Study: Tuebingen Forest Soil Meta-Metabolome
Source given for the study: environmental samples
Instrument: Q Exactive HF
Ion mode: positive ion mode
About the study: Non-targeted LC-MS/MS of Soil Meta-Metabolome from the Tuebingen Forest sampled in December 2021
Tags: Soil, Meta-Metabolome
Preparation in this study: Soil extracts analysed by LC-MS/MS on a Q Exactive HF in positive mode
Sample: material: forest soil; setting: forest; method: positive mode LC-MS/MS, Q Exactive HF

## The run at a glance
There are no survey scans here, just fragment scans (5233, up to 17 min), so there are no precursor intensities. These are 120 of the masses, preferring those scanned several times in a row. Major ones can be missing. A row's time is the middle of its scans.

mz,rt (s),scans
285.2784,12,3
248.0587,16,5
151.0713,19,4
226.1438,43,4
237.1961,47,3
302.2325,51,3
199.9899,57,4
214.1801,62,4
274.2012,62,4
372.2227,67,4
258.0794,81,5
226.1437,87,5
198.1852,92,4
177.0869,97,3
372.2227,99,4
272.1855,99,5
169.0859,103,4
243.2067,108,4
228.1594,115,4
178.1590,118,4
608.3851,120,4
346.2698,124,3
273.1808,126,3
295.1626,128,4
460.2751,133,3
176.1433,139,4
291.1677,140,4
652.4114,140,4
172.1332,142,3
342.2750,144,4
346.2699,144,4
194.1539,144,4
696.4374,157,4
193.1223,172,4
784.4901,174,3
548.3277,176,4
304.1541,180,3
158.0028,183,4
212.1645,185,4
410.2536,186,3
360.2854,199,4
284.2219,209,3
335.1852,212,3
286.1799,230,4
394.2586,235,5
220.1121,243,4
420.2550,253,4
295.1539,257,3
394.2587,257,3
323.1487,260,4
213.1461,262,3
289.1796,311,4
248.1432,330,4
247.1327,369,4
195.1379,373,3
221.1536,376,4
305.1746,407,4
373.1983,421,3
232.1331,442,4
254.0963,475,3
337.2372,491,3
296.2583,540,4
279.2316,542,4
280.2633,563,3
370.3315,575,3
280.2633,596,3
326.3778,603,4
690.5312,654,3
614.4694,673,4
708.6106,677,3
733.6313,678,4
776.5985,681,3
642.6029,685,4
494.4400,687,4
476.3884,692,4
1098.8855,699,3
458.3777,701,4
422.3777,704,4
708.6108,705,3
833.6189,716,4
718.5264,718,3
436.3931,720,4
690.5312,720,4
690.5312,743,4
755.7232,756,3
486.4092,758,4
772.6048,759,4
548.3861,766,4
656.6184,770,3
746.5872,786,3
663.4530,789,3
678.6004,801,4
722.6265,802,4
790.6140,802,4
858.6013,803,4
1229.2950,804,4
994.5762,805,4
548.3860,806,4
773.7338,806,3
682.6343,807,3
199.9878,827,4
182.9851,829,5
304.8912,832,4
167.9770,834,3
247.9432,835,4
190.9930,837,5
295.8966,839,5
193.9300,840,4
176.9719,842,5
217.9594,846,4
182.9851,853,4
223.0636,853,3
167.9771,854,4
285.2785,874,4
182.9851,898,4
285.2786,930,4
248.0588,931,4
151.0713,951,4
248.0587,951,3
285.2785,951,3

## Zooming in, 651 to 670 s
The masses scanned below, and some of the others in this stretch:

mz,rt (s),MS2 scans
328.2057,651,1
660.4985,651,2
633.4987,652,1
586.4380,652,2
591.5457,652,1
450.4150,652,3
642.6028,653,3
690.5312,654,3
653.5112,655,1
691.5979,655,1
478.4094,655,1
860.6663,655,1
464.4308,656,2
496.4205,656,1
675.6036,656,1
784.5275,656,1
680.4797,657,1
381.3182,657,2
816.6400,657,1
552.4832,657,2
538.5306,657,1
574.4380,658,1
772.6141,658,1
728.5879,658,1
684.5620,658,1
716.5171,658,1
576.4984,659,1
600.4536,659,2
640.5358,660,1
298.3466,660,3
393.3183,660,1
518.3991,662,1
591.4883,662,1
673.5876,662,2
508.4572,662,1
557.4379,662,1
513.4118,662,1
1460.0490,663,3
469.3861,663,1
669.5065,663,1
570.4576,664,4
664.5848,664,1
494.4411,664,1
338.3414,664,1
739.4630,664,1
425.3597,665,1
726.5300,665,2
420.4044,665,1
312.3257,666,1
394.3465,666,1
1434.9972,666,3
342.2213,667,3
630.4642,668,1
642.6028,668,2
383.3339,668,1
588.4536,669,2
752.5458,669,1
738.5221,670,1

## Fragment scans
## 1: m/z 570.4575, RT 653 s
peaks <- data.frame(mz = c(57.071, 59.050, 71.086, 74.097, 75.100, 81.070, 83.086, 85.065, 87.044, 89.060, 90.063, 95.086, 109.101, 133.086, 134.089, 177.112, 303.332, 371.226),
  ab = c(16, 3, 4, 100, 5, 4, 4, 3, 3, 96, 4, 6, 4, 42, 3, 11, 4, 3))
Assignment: Best ion formula, uncertain: C29H64NO9+. Likely class: Organooxygen compounds.
Fragment ions: 57.071 C4H9+; 81.070 C6H9+; 89.060 C4H9O2+; 95.086 C7H11+; 177.112 C8H17O4+

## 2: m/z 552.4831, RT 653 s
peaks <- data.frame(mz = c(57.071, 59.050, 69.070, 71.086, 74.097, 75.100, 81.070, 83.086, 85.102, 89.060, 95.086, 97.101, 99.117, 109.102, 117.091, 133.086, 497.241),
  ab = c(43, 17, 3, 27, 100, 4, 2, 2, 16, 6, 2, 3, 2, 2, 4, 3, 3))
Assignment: The ion is C30H66NO7+. Likely class: Organooxygen compounds. A better scan would help confirm this.
Fragment ions: 57.071 C4H9+; 59.050 C3H7O+; 71.086 C5H11+; 85.102 C6H13+

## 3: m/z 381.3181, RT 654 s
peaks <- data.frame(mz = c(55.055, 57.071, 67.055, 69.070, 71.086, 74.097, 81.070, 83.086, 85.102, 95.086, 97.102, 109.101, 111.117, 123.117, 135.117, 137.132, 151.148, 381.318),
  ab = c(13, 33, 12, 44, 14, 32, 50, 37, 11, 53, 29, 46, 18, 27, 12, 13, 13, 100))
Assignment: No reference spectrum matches. No formula scored well. Low-mass fragments fit 151.148 C11H19+, 137.132 C10H17+, 135.117 C10H15+, 123.117 C9H15+, 111.117 C8H15+, 109.101 C8H13+, 97.102 C7H13+, 95.086 C7H11+, 85.102 C6H13+, 83.086 C6H11+, 81.070 C6H9+, 71.086 C5H11+, 69.070 C5H9+, 67.055 C5H7+.

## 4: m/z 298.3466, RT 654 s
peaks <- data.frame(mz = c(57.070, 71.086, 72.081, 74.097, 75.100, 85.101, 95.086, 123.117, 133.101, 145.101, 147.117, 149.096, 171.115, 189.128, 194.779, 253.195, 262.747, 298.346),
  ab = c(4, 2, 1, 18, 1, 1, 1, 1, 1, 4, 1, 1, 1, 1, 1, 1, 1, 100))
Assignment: The ion is C20H44N+. Likely class: Organonitrogen compounds.
Fragment ions: 57.070 C4H9+; 71.086 C5H11+; 72.081 C4H10N+; 74.097 C4H12N+; 85.101 C6H13+; 298.346 precursor

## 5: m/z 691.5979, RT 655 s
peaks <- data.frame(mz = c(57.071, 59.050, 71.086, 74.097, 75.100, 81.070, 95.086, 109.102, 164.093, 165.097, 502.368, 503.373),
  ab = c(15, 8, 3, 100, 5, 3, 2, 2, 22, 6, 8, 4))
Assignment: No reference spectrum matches. No formula scored well. Low-mass fragments fit 164.093 C7H10N5+, 74.097 C4H12N+.

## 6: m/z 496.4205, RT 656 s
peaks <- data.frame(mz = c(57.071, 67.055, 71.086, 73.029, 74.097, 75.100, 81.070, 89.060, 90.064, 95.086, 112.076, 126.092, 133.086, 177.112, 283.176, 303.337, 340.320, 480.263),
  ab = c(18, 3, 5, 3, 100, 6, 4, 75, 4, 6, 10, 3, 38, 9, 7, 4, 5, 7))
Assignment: The ion is C26H58NO7+. Likely class: Organooxygen compounds.
Fragment ions: 57.071 C4H9+; 71.086 C5H11+; 81.070 C6H9+; 95.086 C7H11+; 283.176 C12H27O7+

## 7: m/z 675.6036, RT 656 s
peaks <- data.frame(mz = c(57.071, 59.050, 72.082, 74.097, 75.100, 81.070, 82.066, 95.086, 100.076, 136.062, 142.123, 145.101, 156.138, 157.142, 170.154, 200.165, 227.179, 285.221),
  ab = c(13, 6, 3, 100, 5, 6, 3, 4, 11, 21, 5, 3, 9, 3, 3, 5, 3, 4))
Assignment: Best ion formula, uncertain: C42H79N2O4+. This ion alone may not settle the call.
Fragment ions: 57.071 C4H9+; 59.050 C3H7O+; 74.097 C4H12N+; 81.070 C6H9+; 95.086 C7H11+; 100.076 C5H10NO+; 142.123 C8H16NO+; 156.138 C9H18NO+; 200.165 C11H22NO2+

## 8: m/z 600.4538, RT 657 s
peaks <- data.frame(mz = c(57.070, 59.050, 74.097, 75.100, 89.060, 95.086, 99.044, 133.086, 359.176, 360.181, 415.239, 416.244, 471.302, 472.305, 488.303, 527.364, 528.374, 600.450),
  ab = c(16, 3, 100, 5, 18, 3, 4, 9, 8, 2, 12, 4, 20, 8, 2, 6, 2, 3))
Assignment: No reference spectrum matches. No formula scored well. Low-mass fragments fit 89.060 C4H9O2+, 74.097 C4H12N+. Possible markers: 89.060 (polyethylene glycol unit).

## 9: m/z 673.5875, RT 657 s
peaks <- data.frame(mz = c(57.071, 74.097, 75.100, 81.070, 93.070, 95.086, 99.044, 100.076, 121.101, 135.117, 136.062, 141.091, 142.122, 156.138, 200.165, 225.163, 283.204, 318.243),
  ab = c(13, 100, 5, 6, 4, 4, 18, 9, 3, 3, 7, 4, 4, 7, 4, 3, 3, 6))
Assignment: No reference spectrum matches. Formula candidates: C42H77N2O4+ 0.75. If C42H77N2O4+: peaks explained: 318.243 C20H32NO2+, 156.138 C9H18NO+, 142.122 C8H16NO+, 100.076 C5H10NO+, 99.044 C5H7O2+, 95.086 C7H11+, 93.070 C7H9+, 81.070 C6H9+, 74.097 C4H12N+, 57.071 C4H9+.

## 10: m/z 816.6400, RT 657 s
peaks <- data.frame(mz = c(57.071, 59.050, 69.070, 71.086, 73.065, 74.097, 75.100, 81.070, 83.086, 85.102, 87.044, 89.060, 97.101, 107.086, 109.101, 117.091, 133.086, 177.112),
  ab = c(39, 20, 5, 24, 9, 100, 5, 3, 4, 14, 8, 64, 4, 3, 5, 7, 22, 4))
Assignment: The ion is C42H90NO13+. Likely class: Organooxygen compounds.
Fragment ions: 57.071 C4H9+; 59.050 C3H7O+; 69.070 C5H9+; 71.086 C5H11+; 73.065 C4H9O+; 85.102 C6H13+; 87.044 C4H7O2+; 89.060 C4H9O2+; 109.101 C8H13+; 117.091 C6H13O2+; 177.112 C8H17O4+

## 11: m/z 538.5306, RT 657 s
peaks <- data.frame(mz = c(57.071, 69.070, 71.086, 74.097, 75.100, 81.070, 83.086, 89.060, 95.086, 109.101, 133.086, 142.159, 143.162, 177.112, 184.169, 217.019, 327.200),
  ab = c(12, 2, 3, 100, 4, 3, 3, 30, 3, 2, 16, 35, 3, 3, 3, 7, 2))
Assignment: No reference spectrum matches. No formula scored well. Low-mass fragments fit 142.159 C9H20N+, 89.060 C4H9O2+, 74.097 C4H12N+. Possible markers: 89.060 (polyethylene glycol unit).

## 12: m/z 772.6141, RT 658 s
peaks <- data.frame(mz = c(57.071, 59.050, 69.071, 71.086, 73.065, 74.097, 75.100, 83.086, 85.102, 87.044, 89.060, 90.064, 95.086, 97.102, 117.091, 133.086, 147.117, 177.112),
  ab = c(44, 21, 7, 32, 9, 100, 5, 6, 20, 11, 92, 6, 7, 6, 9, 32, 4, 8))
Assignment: The ion is C40H86NO12+. Likely class: Organooxygen compounds.
Fragment ions: 57.071 C4H9+; 59.050 C3H7O+; 69.071 C5H9+; 71.086 C5H11+; 73.065 C4H9O+; 83.086 C6H11+; 85.102 C6H13+; 87.044 C4H7O2+; 89.060 C4H9O2+; 95.086 C7H11+; 97.102 C7H13+; 117.091 C6H13O2+; 177.112 C8H17O4+

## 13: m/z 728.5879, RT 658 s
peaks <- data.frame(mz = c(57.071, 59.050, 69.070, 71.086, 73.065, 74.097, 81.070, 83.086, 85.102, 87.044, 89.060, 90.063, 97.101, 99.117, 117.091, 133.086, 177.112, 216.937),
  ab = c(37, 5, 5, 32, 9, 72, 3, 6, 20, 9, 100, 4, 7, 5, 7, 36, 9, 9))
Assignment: The ion is C38H82NO11+. Likely class: Organooxygen compounds.
Fragment ions: 57.071 C4H9+; 59.050 C3H7O+; 69.070 C5H9+; 71.086 C5H11+; 73.065 C4H9O+; 83.086 C6H11+; 85.102 C6H13+; 87.044 C4H7O2+; 97.101 C7H13+; 99.117 C7H15+; 117.091 C6H13O2+

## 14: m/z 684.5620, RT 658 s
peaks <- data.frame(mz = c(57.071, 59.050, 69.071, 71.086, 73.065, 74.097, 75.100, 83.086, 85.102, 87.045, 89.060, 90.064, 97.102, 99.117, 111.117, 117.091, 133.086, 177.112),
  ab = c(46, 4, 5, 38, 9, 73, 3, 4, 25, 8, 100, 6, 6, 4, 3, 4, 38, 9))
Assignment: The ion is C36H78NO10+. Likely class: Organooxygen compounds.
Fragment ions: 57.071 C4H9+; 59.050 C3H7O+; 69.071 C5H9+; 71.086 C5H11+; 73.065 C4H9O+; 83.086 C6H11+; 85.102 C6H13+; 87.045 C4H7O2+; 97.102 C7H13+; 117.091 C6H13O2+

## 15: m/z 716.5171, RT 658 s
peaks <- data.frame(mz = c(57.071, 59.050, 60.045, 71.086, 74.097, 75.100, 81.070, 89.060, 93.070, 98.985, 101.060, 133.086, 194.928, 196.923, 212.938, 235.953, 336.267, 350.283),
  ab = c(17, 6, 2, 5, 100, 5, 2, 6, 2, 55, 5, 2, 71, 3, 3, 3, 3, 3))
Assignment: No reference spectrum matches. No formula scored well. Low-mass fragments fit 101.060 C5H9O2+, 89.060 C4H9O2+, 74.097 C4H12N+.

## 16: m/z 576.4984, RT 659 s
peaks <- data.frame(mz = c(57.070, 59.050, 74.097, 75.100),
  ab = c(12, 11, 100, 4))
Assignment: Best ion formula, uncertain: C36H66NO4+.
Fragment ions: 57.070 C4H9+; 59.050 C3H7O+

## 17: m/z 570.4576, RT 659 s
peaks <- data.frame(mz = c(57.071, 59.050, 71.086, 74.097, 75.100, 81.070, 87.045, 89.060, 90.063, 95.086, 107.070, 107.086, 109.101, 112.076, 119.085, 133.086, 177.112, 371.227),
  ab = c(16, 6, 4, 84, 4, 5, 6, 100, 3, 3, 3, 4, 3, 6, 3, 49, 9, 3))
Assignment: Best ion formula, uncertain: C29H64NO9+. Likely class: Organooxygen compounds.
Fragment ions: 57.071 C4H9+; 59.050 C3H7O+; 81.070 C6H9+; 87.045 C4H7O2+; 89.060 C4H9O2+; 107.086 C8H11+; 177.112 C8H17O4+

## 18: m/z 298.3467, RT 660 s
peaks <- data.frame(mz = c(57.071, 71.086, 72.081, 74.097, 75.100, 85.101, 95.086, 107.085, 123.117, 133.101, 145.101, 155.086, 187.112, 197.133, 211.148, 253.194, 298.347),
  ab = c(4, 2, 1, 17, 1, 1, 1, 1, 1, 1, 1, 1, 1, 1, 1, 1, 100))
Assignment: The ion is C20H44N+. Likely class: Organonitrogen compounds.
Fragment ions: 57.071 C4H9+; 71.086 C5H11+; 72.081 C4H10N+; 74.097 C4H12N+; 85.101 C6H13+; 298.347 precursor

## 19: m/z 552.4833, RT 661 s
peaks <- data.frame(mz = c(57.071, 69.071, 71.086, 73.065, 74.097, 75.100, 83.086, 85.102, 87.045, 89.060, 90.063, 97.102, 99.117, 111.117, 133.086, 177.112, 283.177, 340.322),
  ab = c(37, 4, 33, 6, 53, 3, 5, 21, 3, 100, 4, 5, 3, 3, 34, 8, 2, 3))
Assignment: The ion is C30H66NO7+. Likely class: Organooxygen compounds.
Fragment ions: 57.071 C4H9+; 71.086 C5H11+; 73.065 C4H9O+; 83.086 C6H11+; 85.102 C6H13+; 97.102 C7H13+

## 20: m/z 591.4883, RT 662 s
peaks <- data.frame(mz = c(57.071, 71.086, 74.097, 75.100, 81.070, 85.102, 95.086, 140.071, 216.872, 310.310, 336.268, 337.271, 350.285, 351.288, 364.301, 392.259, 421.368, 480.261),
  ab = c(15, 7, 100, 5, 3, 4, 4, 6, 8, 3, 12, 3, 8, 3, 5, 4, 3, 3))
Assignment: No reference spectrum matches. Formula candidates: C39H63N2O2+ 0.41. Low-mass fragments fit 140.071 C7H10NO2+, 74.097 C4H12N+.

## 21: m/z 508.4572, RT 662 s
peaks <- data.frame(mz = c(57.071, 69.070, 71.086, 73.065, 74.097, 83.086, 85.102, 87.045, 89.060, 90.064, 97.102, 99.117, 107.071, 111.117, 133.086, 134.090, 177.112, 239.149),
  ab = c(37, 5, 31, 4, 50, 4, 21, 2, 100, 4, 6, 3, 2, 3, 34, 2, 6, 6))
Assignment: The ion is C28H62NO6+. Likely class: Organooxygen compounds.
Fragment ions: 57.071 C4H9+; 69.070 C5H9+; 71.086 C5H11+; 73.065 C4H9O+; 85.102 C6H13+; 97.102 C7H13+; 239.149 C10H23O6+

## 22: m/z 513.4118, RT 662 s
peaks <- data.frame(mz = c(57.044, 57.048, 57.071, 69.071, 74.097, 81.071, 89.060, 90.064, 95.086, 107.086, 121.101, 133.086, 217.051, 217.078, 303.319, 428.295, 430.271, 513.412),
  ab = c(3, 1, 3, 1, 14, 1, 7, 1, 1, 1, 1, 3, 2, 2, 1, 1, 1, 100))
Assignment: Best ion formula, uncertain: C28H58NaO6+. This ion alone may not settle the call.

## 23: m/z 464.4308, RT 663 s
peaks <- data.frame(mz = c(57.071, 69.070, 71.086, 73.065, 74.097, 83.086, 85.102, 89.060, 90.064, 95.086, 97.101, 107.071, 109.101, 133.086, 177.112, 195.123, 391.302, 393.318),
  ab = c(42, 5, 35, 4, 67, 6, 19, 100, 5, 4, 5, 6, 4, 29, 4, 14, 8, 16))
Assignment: The ion is C26H58NO5+. Likely class: Organooxygen compounds.
Fragment ions: 57.071 C4H9+; 69.070 C5H9+; 71.086 C5H11+; 83.086 C6H11+; 85.102 C6H13+; 97.101 C7H13+; 107.071 C4H11O3+; 195.123 C8H19O5+

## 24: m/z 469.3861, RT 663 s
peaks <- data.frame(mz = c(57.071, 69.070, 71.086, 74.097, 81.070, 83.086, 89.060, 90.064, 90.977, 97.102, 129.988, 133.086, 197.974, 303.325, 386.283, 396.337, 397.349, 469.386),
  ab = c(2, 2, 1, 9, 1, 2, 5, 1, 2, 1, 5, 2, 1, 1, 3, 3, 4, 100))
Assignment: The ion is C26H54NaO5+. This ion alone may not settle the call.

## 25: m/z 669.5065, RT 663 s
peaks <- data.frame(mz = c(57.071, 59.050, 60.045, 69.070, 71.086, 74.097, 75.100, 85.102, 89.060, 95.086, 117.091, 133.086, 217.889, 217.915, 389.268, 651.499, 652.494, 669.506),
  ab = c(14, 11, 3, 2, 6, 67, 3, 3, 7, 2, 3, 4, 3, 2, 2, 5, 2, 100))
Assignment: Best ion formula, uncertain: C40H70NaO6+. This ion alone may not settle the call.

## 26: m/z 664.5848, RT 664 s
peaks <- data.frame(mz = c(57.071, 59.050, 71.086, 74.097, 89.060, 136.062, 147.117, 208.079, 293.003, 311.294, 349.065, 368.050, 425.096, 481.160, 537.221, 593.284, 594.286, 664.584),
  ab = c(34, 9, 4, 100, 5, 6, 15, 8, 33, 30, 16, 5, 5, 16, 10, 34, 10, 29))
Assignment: Probably Cer 39:0;O4, C39H79NO5, as [M+Na]+. This ion alone may not settle the call.
Fragment ions: 57.071 C4H9+; 59.050 C3H7O+; 71.086 C5H11+; 74.097 C4H12N+; 136.062 C4H10NO4+; 311.294 C20H39O2+; 664.584 precursor

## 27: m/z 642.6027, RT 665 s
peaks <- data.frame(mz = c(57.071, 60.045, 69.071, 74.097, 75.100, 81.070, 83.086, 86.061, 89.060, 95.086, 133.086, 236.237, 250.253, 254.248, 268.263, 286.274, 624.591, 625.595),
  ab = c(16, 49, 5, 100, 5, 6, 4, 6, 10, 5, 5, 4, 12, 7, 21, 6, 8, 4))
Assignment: Elutes with scan 26, and the two masses fit one molecule, C39H79NO5, as [M+Na]+ there and [M+H]+ here. Lipid Cer 39:0;O4 (C39H79NO5, [M+H]+); chains and positions are not fixed.
Fragment ions: 57.071 C4H9+; 60.045 C2H6NO+; 69.071 C5H9+; 74.097 C4H12N+; 81.070 C6H9+; 83.086 C6H11+; 86.061 C4H8NO+; 95.086 C7H11+; 236.237 C16H30N+; 250.253 C17H32N+; 254.248 C16H32NO+; 268.263 C17H34NO+; 286.274 C17H36NO2+

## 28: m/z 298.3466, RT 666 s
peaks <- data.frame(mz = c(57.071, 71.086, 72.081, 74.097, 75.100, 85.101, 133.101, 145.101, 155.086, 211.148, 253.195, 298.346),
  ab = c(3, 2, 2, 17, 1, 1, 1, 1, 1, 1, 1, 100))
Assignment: The ion is C20H44N+. Likely class: Organonitrogen compounds.
Fragment ions: 57.071 C4H9+; 71.086 C5H11+; 72.081 C4H10N+; 74.097 C4H12N+; 85.101 C6H13+; 298.346 precursor

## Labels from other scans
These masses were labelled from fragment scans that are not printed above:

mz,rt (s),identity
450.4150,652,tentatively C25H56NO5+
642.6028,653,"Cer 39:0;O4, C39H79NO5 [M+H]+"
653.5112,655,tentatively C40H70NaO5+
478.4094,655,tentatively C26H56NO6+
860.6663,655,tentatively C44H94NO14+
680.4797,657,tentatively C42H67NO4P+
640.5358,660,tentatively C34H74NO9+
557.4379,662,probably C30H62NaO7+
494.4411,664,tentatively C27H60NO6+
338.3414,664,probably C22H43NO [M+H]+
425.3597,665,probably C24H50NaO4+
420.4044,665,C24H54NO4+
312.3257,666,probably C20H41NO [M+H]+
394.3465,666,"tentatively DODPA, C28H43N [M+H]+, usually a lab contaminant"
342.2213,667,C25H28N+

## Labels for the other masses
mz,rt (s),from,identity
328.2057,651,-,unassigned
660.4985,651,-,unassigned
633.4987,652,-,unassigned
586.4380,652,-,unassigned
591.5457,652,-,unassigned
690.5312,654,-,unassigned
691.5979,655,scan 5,unassigned
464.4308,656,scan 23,C26H58NO5+
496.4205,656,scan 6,C26H58NO7+
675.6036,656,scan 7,tentatively C42H79N2O4+
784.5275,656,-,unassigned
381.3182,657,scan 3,unassigned
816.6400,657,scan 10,C42H90NO13+
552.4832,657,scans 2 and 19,probably C30H66NO7+
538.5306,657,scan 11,unassigned
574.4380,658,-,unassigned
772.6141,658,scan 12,C40H86NO12+
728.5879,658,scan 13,C38H82NO11+
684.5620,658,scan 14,C36H78NO10+
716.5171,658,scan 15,unassigned
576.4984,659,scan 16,tentatively C36H66NO4+
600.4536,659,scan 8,unassigned
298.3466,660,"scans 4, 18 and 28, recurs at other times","C20H44N+ (perhaps background, or a peak's tail)"
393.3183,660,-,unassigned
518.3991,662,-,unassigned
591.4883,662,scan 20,unassigned
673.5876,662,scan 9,unassigned
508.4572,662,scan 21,C28H62NO6+
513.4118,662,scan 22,tentatively C28H58NaO6+
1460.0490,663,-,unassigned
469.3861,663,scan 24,probably C26H54NaO5+
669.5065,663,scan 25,tentatively C40H70NaO6+
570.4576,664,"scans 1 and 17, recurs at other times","tentatively C29H64NO9+ (perhaps background, or a peak's tail)"
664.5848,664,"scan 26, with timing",probably [M+Na]+ of the molecule that gives 642.6028 (Cer 39:0;O4)
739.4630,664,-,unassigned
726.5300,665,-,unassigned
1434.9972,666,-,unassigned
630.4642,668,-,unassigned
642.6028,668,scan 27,"Cer 39:0;O4, C39H79NO5 [M+H]+"
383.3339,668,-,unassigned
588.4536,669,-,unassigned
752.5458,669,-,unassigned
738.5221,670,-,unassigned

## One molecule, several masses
- At 668 s, 2 masses probably come from one molecule, Cer 39:0;O4 (C39H79NO5): 642.6028 [M+H]+ and 664.5848 [M+Na]+.